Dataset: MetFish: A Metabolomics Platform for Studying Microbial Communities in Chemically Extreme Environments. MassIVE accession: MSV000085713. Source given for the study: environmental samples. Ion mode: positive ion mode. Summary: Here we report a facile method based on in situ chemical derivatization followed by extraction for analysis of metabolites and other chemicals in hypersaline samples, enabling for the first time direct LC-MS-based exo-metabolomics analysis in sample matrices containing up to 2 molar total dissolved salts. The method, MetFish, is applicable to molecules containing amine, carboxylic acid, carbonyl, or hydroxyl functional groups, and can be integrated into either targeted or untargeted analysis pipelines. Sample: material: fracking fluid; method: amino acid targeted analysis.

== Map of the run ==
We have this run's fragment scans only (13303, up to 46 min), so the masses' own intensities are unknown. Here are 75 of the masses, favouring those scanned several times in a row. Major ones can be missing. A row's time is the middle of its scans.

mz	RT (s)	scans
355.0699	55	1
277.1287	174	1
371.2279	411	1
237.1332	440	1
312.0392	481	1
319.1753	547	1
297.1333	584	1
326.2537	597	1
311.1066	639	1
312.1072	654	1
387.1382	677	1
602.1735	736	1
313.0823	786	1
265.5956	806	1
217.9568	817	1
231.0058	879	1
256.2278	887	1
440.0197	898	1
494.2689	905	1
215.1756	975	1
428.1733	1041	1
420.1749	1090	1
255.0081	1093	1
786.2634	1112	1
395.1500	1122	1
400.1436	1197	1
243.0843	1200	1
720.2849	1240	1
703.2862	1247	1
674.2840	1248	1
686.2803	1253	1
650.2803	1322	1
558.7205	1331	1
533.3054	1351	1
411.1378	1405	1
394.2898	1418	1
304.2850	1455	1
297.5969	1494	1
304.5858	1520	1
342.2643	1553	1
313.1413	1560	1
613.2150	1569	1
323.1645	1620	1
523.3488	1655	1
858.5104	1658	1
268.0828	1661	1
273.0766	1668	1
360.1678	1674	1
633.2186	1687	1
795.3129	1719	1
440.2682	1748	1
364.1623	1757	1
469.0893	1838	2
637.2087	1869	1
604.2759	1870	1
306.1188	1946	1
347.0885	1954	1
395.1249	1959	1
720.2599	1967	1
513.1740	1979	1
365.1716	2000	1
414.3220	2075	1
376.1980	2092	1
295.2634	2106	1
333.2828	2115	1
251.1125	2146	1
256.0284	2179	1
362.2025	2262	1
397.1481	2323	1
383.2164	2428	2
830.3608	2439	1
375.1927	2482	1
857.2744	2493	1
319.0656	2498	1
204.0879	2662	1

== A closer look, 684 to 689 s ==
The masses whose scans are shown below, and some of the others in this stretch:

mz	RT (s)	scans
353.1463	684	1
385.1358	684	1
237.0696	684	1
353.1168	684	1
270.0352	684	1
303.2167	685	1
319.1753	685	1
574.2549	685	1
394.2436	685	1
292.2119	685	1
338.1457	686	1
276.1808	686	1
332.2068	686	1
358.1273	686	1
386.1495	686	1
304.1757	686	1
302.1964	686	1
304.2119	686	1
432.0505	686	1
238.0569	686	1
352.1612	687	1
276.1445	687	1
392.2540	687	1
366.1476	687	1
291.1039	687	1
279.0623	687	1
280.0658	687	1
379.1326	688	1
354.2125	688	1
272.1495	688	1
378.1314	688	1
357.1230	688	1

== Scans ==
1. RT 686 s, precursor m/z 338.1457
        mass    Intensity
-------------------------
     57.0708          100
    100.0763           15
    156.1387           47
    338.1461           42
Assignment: Tentative formulas, best first: C14H28NO4S2+ 0.63; C13H24NO9+ 0.34. If right, neutral C14H27NO4S2, [M+H]+. If C14H28NO4S2+: peaks explained: 156.1387 C9H18NO+, 100.0763 C5H10NO+, 57.0708 C4H9+. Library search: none.

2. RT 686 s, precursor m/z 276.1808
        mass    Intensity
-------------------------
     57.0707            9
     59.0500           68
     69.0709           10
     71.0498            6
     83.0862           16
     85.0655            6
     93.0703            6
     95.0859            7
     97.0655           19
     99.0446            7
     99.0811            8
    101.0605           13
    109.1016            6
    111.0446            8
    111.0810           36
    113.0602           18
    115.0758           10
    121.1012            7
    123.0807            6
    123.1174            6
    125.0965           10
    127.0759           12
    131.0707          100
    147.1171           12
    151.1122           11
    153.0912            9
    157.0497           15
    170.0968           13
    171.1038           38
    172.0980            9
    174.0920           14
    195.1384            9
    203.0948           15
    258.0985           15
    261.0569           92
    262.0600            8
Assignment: C13H26NO5+; most likely C13H22O5 as [M+NH4]+. No structure assigned.
Peak formulas, by exact mass:
195.1384 C12H19O2+
172.0980 C8H14NO3+ loss of C5H12O2
151.1122 C10H15O+
147.1171 C11H15+
131.0707 C6H11O3+ loss of C7H15NO2
127.0759 C7H11O2+ loss of C6H15NO3
125.0965 C8H13O+ loss of C5H13NO4
123.1174 C9H15+ loss of C4H11NO5
123.0807 C8H11O+
121.1012 C9H13+
115.0758 C6H11O2+ loss of C7H15NO3
113.0602 C6H9O2+ loss of C7H17NO3
111.0810 C7H11O+ loss of C6H15NO4
111.0446 C6H7O2+
109.1016 C8H13+ loss of C5H13NO5
101.0605 C5H9O2+ loss of C8H17NO3
99.0811 C6H11O+ loss of C7H15NO4
99.0446 C5H7O2+ loss of C8H19NO3
97.0655 C6H9O+ loss of C7H17NO4
95.0859 C7H11+ loss of C6H15NO5
93.0703 C7H9+
85.0655 C5H9O+ loss of C8H17NO4
83.0862 C6H11+ loss of C7H15NO5
71.0498 C4H7O+
69.0709 C5H9+
59.0500 C3H7O+
57.0707 C4H9+

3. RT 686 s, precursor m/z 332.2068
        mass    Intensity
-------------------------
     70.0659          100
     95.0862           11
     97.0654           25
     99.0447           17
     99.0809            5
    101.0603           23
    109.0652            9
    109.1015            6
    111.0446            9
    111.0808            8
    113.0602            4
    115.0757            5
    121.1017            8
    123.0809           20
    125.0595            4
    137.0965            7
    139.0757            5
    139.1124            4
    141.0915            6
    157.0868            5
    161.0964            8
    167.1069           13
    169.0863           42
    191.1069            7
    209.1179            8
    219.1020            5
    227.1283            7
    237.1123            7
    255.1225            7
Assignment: Tentative formulas, best first: C16H30NO6+ 0.76. If C16H30NO6+: fragments: 227.1283 C12H19O4+, 219.1020 C13H15O3+, 169.0863 C9H13O3+, 167.1069 C10H15O2+, 161.0964 C11H13O+, 157.0868 C8H13O3+, 141.0915 C8H13O2+, 139.1124 C9H15O+, 139.0757 C8H11O2+, 137.0965 C9H13O+, 125.0595 C7H9O2+, 123.0809 C8H11O+, 121.1017 C9H13+, 115.0757 C6H11O2+, 113.0602 C6H9O2+, 111.0808 C7H11O+, 111.0446 C6H7O2+, 109.1015 C8H13+, 109.0652 C7H9O+, 101.0603 C5H9O2+, 99.0809 C6H11O+, 99.0447 C5H7O2+, 97.0654 C6H9O+, 95.0862 C7H11+, 70.0659 C4H8N+. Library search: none.

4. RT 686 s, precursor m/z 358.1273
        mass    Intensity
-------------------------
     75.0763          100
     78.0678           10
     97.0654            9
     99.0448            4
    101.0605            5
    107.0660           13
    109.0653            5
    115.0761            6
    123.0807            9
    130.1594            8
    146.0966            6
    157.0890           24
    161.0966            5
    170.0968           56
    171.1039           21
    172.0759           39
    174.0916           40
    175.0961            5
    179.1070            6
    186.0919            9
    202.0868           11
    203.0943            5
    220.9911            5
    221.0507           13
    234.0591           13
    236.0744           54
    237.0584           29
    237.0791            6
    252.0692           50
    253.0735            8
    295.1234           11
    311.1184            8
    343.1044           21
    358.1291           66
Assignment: Fragments with one fitting formula: 146.0966 C10H12N+, 130.1594 C8H20N+, 115.0761 C6H11O2+, 109.0653 C7H9O+, 97.0654 C6H9O+. Formula: undetermined. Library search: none.

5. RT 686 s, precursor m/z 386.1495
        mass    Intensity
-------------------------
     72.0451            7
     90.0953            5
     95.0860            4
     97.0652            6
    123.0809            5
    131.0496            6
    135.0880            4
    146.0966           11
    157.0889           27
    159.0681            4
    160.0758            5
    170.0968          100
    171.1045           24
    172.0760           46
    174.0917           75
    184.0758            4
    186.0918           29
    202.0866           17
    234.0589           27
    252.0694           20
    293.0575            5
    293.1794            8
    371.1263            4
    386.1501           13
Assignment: Fragments with one fitting formula: 146.0966 C10H12N+, 97.0652 C6H9O+, 72.0451 C3H6NO+. Formula: undetermined. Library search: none.

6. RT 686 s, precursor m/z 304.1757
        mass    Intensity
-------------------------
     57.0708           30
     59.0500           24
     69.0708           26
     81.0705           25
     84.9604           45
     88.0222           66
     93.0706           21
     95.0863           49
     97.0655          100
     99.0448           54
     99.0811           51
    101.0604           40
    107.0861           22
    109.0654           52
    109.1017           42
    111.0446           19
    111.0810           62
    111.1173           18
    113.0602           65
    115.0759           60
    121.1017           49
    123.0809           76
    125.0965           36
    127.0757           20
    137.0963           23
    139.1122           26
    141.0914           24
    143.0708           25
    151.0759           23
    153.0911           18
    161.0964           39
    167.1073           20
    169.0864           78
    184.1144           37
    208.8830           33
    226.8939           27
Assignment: C14H26NO6+; most likely C14H22O6 as [M+NH4]+. No structure assigned.
Peak formulas, by exact mass:
169.0864 C9H13O3+ loss of C5H13NO3
167.1073 C10H15O2+ loss of C4H11NO4
161.0964 C11H13O+
153.0911 C9H13O2+ loss of C5H13NO4
151.0759 C9H11O2+
143.0708 C7H11O3+ loss of C7H15NO3
141.0914 C8H13O2+ loss of C6H13NO4
139.1122 C9H15O+ loss of C5H11NO5
137.0963 C9H13O+ loss of C5H13NO5
127.0757 C7H11O2+ loss of C7H15NO4
125.0965 C8H13O+ loss of C6H13NO5
123.0809 C8H11O+ loss of C6H15NO5
121.1017 C9H13+ loss of C5H13NO6
115.0759 C6H11O2+ loss of C8H15NO4
113.0602 C6H9O2+ loss of C8H17NO4
111.1173 C8H15+ loss of C6H11NO6
111.0810 C7H11O+ loss of C7H15NO5
111.0446 C6H7O2+ loss of C8H19NO4
109.1017 C8H13+ loss of C6H13NO6
109.0654 C7H9O+ loss of C7H17NO5
107.0861 C8H11+ loss of C6H15NO6
101.0604 C5H9O2+
99.0811 C6H11O+
99.0448 C5H7O2+
97.0655 C6H9O+
95.0863 C7H11+
93.0706 C7H9+
81.0705 C6H9+
69.0708 C5H9+
59.0500 C3H7O+
57.0708 C4H9+

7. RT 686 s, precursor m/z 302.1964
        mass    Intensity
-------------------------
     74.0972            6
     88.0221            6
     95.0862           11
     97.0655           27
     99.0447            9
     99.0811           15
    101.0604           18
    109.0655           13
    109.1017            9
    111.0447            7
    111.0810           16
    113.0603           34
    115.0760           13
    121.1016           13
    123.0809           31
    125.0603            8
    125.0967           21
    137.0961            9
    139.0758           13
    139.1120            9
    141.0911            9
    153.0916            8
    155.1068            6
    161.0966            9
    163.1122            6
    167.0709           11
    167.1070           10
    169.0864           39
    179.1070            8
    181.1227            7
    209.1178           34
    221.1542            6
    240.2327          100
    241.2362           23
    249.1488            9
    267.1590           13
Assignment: C15H28NO5+; most likely C15H24O5 as [M+NH4]+. No structure assigned.
Peak formulas, by exact mass:
249.1488 C15H21O3+ loss of 2 H2O + NH3
221.1542 C14H21O2+
209.1178 C12H17O3+
181.1227 C11H17O2+ loss of C4H11NO3
169.0864 C9H13O3+ loss of C6H15NO2
167.1070 C10H15O2+ loss of C5H13NO3
163.1122 C11H15O+
161.0966 C11H13O+
155.1068 C9H15O2+ loss of C6H13NO3
153.0916 C9H13O2+ loss of C6H15NO3
141.0911 C8H13O2+ loss of C7H15NO3
139.1120 C9H15O+ loss of C6H13NO4
139.0758 C8H11O2+ loss of C7H17NO3
137.0961 C9H13O+ loss of C6H15NO4
125.0967 C8H13O+ loss of C7H15NO4
125.0603 C7H9O2+ loss of C8H19NO3
123.0809 C8H11O+ loss of C7H17NO4
121.1016 C9H13+ loss of C6H15NO5
115.0760 C6H11O2+ loss of C9H17NO3
113.0603 C6H9O2+ loss of C9H19NO3
111.0810 C7H11O+ loss of C8H17NO4
111.0447 C6H7O2+ loss of C9H21NO3
109.1017 C8H13+ loss of C7H15NO5
109.0655 C7H9O+ loss of C8H19NO4
101.0604 C5H9O2+
99.0811 C6H11O+
99.0447 C5H7O2+
97.0655 C6H9O+
95.0862 C7H11+

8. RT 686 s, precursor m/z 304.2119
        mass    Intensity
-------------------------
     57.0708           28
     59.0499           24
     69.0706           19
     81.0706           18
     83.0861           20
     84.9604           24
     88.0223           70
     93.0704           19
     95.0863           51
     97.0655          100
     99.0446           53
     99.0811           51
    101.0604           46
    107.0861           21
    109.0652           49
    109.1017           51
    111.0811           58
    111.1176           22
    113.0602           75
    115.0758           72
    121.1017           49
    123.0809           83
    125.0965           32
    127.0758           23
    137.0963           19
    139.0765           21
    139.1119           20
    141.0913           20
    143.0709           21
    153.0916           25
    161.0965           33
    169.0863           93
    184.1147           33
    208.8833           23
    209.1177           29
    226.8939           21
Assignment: C15H30NO5+; most likely C15H26O5 as [M+NH4]+. No structure assigned.
Peak formulas, by exact mass:
209.1177 C12H17O3+
161.0965 C11H13O+
153.0916 C9H13O2+
143.0709 C7H11O3+ loss of C8H19NO2
141.0913 C8H13O2+ loss of C7H17NO3
139.1119 C9H15O+ loss of C6H15NO4
139.0765 C8H11O2+
137.0963 C9H13O+
127.0758 C7H11O2+ loss of C8H19NO3
125.0965 C8H13O+ loss of C7H17NO4
123.0809 C8H11O+
121.1017 C9H13+
115.0758 C6H11O2+ loss of C9H19NO3
113.0602 C6H9O2+ loss of C9H21NO3
111.1176 C8H15+ loss of C7H15NO5
111.0811 C7H11O+ loss of C8H19NO4
109.1017 C8H13+ loss of C7H17NO5
109.0652 C7H9O+
107.0861 C8H11+
101.0604 C5H9O2+
99.0811 C6H11O+
99.0446 C5H7O2+
97.0655 C6H9O+
95.0863 C7H11+
93.0704 C7H9+
83.0861 C6H11+
81.0706 C6H9+
69.0706 C5H9+
59.0499 C3H7O+
57.0708 C4H9+

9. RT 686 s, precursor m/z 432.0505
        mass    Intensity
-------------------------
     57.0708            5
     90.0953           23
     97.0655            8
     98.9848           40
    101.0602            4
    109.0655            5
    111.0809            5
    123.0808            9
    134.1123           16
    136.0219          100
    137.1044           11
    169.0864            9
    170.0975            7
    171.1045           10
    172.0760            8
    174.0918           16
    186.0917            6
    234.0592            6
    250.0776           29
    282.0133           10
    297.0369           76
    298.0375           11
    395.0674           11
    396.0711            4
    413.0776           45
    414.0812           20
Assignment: Fragments with one fitting formula: 123.0808 C8H11O+, 109.0655 C7H9O+, 97.0655 C6H9O+. Formula: undetermined. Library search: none.

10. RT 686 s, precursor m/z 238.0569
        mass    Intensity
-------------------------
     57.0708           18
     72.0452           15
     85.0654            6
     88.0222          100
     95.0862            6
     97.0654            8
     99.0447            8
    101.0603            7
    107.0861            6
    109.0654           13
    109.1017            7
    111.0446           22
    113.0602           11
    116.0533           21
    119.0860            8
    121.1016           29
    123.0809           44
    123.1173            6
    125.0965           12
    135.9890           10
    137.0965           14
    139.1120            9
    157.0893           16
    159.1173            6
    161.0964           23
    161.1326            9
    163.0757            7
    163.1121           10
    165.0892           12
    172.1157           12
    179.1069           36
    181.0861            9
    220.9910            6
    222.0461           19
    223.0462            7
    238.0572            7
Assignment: Fragments with one fitting formula: 72.0452 C3H6NO+. Formula: undetermined. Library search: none.

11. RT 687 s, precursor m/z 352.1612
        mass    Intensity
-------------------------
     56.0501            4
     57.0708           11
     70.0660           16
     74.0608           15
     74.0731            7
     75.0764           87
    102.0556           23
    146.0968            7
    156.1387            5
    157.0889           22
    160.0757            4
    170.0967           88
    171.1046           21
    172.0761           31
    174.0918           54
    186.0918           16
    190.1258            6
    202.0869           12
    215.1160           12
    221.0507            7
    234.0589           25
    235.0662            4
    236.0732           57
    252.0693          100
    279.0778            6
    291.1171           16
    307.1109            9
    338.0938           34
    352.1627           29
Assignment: Fragments with one fitting formula: 146.0968 C10H12N+, 102.0556 C4H8NO2+, 74.0608 C3H8NO+, 70.0660 C4H8N+, 57.0708 C4H9+. Formula: undetermined. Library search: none.

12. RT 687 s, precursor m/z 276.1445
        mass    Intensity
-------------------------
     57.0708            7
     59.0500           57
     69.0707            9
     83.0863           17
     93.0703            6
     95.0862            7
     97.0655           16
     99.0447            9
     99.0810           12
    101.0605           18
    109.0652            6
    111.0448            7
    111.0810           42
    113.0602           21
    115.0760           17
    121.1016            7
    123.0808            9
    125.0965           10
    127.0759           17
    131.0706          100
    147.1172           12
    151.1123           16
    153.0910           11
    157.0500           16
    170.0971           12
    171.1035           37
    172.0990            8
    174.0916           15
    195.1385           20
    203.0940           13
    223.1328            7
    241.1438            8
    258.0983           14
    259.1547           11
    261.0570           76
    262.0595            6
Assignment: Tentative composition C12H22NO6+.
Peak formulas, by exact mass:
157.0500 C7H9O4+ loss of C5H13NO2
153.0910 C9H13O2+ loss of C3H9NO4
151.1123 C10H15O+ loss of C2H7NO5
147.1172 C11H15+
131.0706 C6H11O3+ loss of C6H11NO3
127.0759 C7H11O2+ loss of C5H11NO4
125.0965 C8H13O+ loss of C4H9NO5
123.0808 C8H11O+ loss of C4H11NO5
121.1016 C9H13+ loss of C3H9NO6
115.0760 C6H11O2+ loss of C6H11NO4
113.0602 C6H9O2+ loss of C6H13NO4
111.0810 C7H11O+ loss of C5H11NO5
111.0448 C6H7O2+ loss of C6H15NO4
109.0652 C7H9O+ loss of C5H13NO5
101.0605 C5H9O2+ loss of C7H13NO4
99.0810 C6H11O+ loss of C6H11NO5
99.0447 C5H7O2+ loss of C7H15NO4
97.0655 C6H9O+ loss of C6H13NO5
95.0862 C7H11+ loss of C5H11NO6
93.0703 C7H9+ loss of C5H13NO6
83.0863 C6H11+ loss of C6H11NO6
69.0707 C5H9+
59.0500 C3H7O+
57.0708 C4H9+

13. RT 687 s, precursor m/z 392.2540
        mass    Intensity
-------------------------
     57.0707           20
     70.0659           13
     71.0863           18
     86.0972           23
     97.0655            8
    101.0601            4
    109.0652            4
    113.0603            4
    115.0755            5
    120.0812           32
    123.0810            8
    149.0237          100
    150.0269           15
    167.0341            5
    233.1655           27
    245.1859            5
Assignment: Fragments with one fitting formula: 123.0810 C8H11O+, 120.0812 C8H10N+, 97.0655 C6H9O+, 86.0972 C5H12N+, 71.0863 C5H11+, 70.0659 C4H8N+, 57.0707 C4H9+. Tentative formulas, best first: C21H34N3O4+ 0.14. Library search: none.

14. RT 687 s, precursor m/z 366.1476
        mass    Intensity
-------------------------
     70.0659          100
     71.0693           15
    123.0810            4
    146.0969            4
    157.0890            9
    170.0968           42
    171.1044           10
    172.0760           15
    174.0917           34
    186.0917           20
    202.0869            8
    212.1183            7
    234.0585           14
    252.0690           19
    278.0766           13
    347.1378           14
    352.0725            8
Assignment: Fragments with one fitting formula: 70.0659 C4H8N+. Tentative formulas, best first: C17H24N3O4S+ 0.14. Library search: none.

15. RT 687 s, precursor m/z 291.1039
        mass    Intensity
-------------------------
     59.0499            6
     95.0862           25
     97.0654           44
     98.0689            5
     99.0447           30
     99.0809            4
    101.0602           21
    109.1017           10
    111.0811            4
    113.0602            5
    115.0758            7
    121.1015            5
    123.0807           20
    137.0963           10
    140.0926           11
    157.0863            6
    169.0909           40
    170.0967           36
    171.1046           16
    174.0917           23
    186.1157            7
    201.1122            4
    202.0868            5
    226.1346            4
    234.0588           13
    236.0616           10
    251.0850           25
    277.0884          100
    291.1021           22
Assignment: Fragments with one fitting formula: 121.1015 C9H13+, 115.0758 C6H11O2+, 109.1017 C8H13+, 101.0602 C5H9O2+, 99.0447 C5H7O2+, 97.0654 C6H9O+, 95.0862 C7H11+, 59.0499 C3H7O+. Formula: undetermined. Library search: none.

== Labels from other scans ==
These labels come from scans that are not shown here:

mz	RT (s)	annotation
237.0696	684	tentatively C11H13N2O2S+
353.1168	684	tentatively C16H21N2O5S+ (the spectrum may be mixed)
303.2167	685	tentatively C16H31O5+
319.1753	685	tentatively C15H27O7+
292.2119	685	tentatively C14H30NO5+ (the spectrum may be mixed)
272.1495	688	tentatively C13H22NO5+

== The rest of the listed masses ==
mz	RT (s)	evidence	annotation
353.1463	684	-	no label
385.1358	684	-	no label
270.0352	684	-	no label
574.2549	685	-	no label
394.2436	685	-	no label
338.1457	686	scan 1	no label
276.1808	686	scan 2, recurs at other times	probably C13H22O5 [M+NH4]+ (perhaps background, or a peak's tail)
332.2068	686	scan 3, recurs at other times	no label (perhaps background, or a peak's tail)
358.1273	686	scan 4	no label
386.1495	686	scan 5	no label
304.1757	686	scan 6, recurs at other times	probably C14H22O6 [M+NH4]+ (perhaps background, or a peak's tail)
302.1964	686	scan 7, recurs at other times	probably C15H24O5 [M+NH4]+ (perhaps background, or a peak's tail)
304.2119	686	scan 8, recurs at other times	probably C15H26O5 [M+NH4]+ (perhaps background, or a peak's tail)
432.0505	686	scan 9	no label
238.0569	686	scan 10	no label
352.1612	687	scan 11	no label
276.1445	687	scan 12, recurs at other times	tentatively C12H22NO6+ (perhaps background, or a peak's tail)
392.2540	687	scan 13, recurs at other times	no label (perhaps background, or a peak's tail)
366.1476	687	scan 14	no label
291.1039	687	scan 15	no label
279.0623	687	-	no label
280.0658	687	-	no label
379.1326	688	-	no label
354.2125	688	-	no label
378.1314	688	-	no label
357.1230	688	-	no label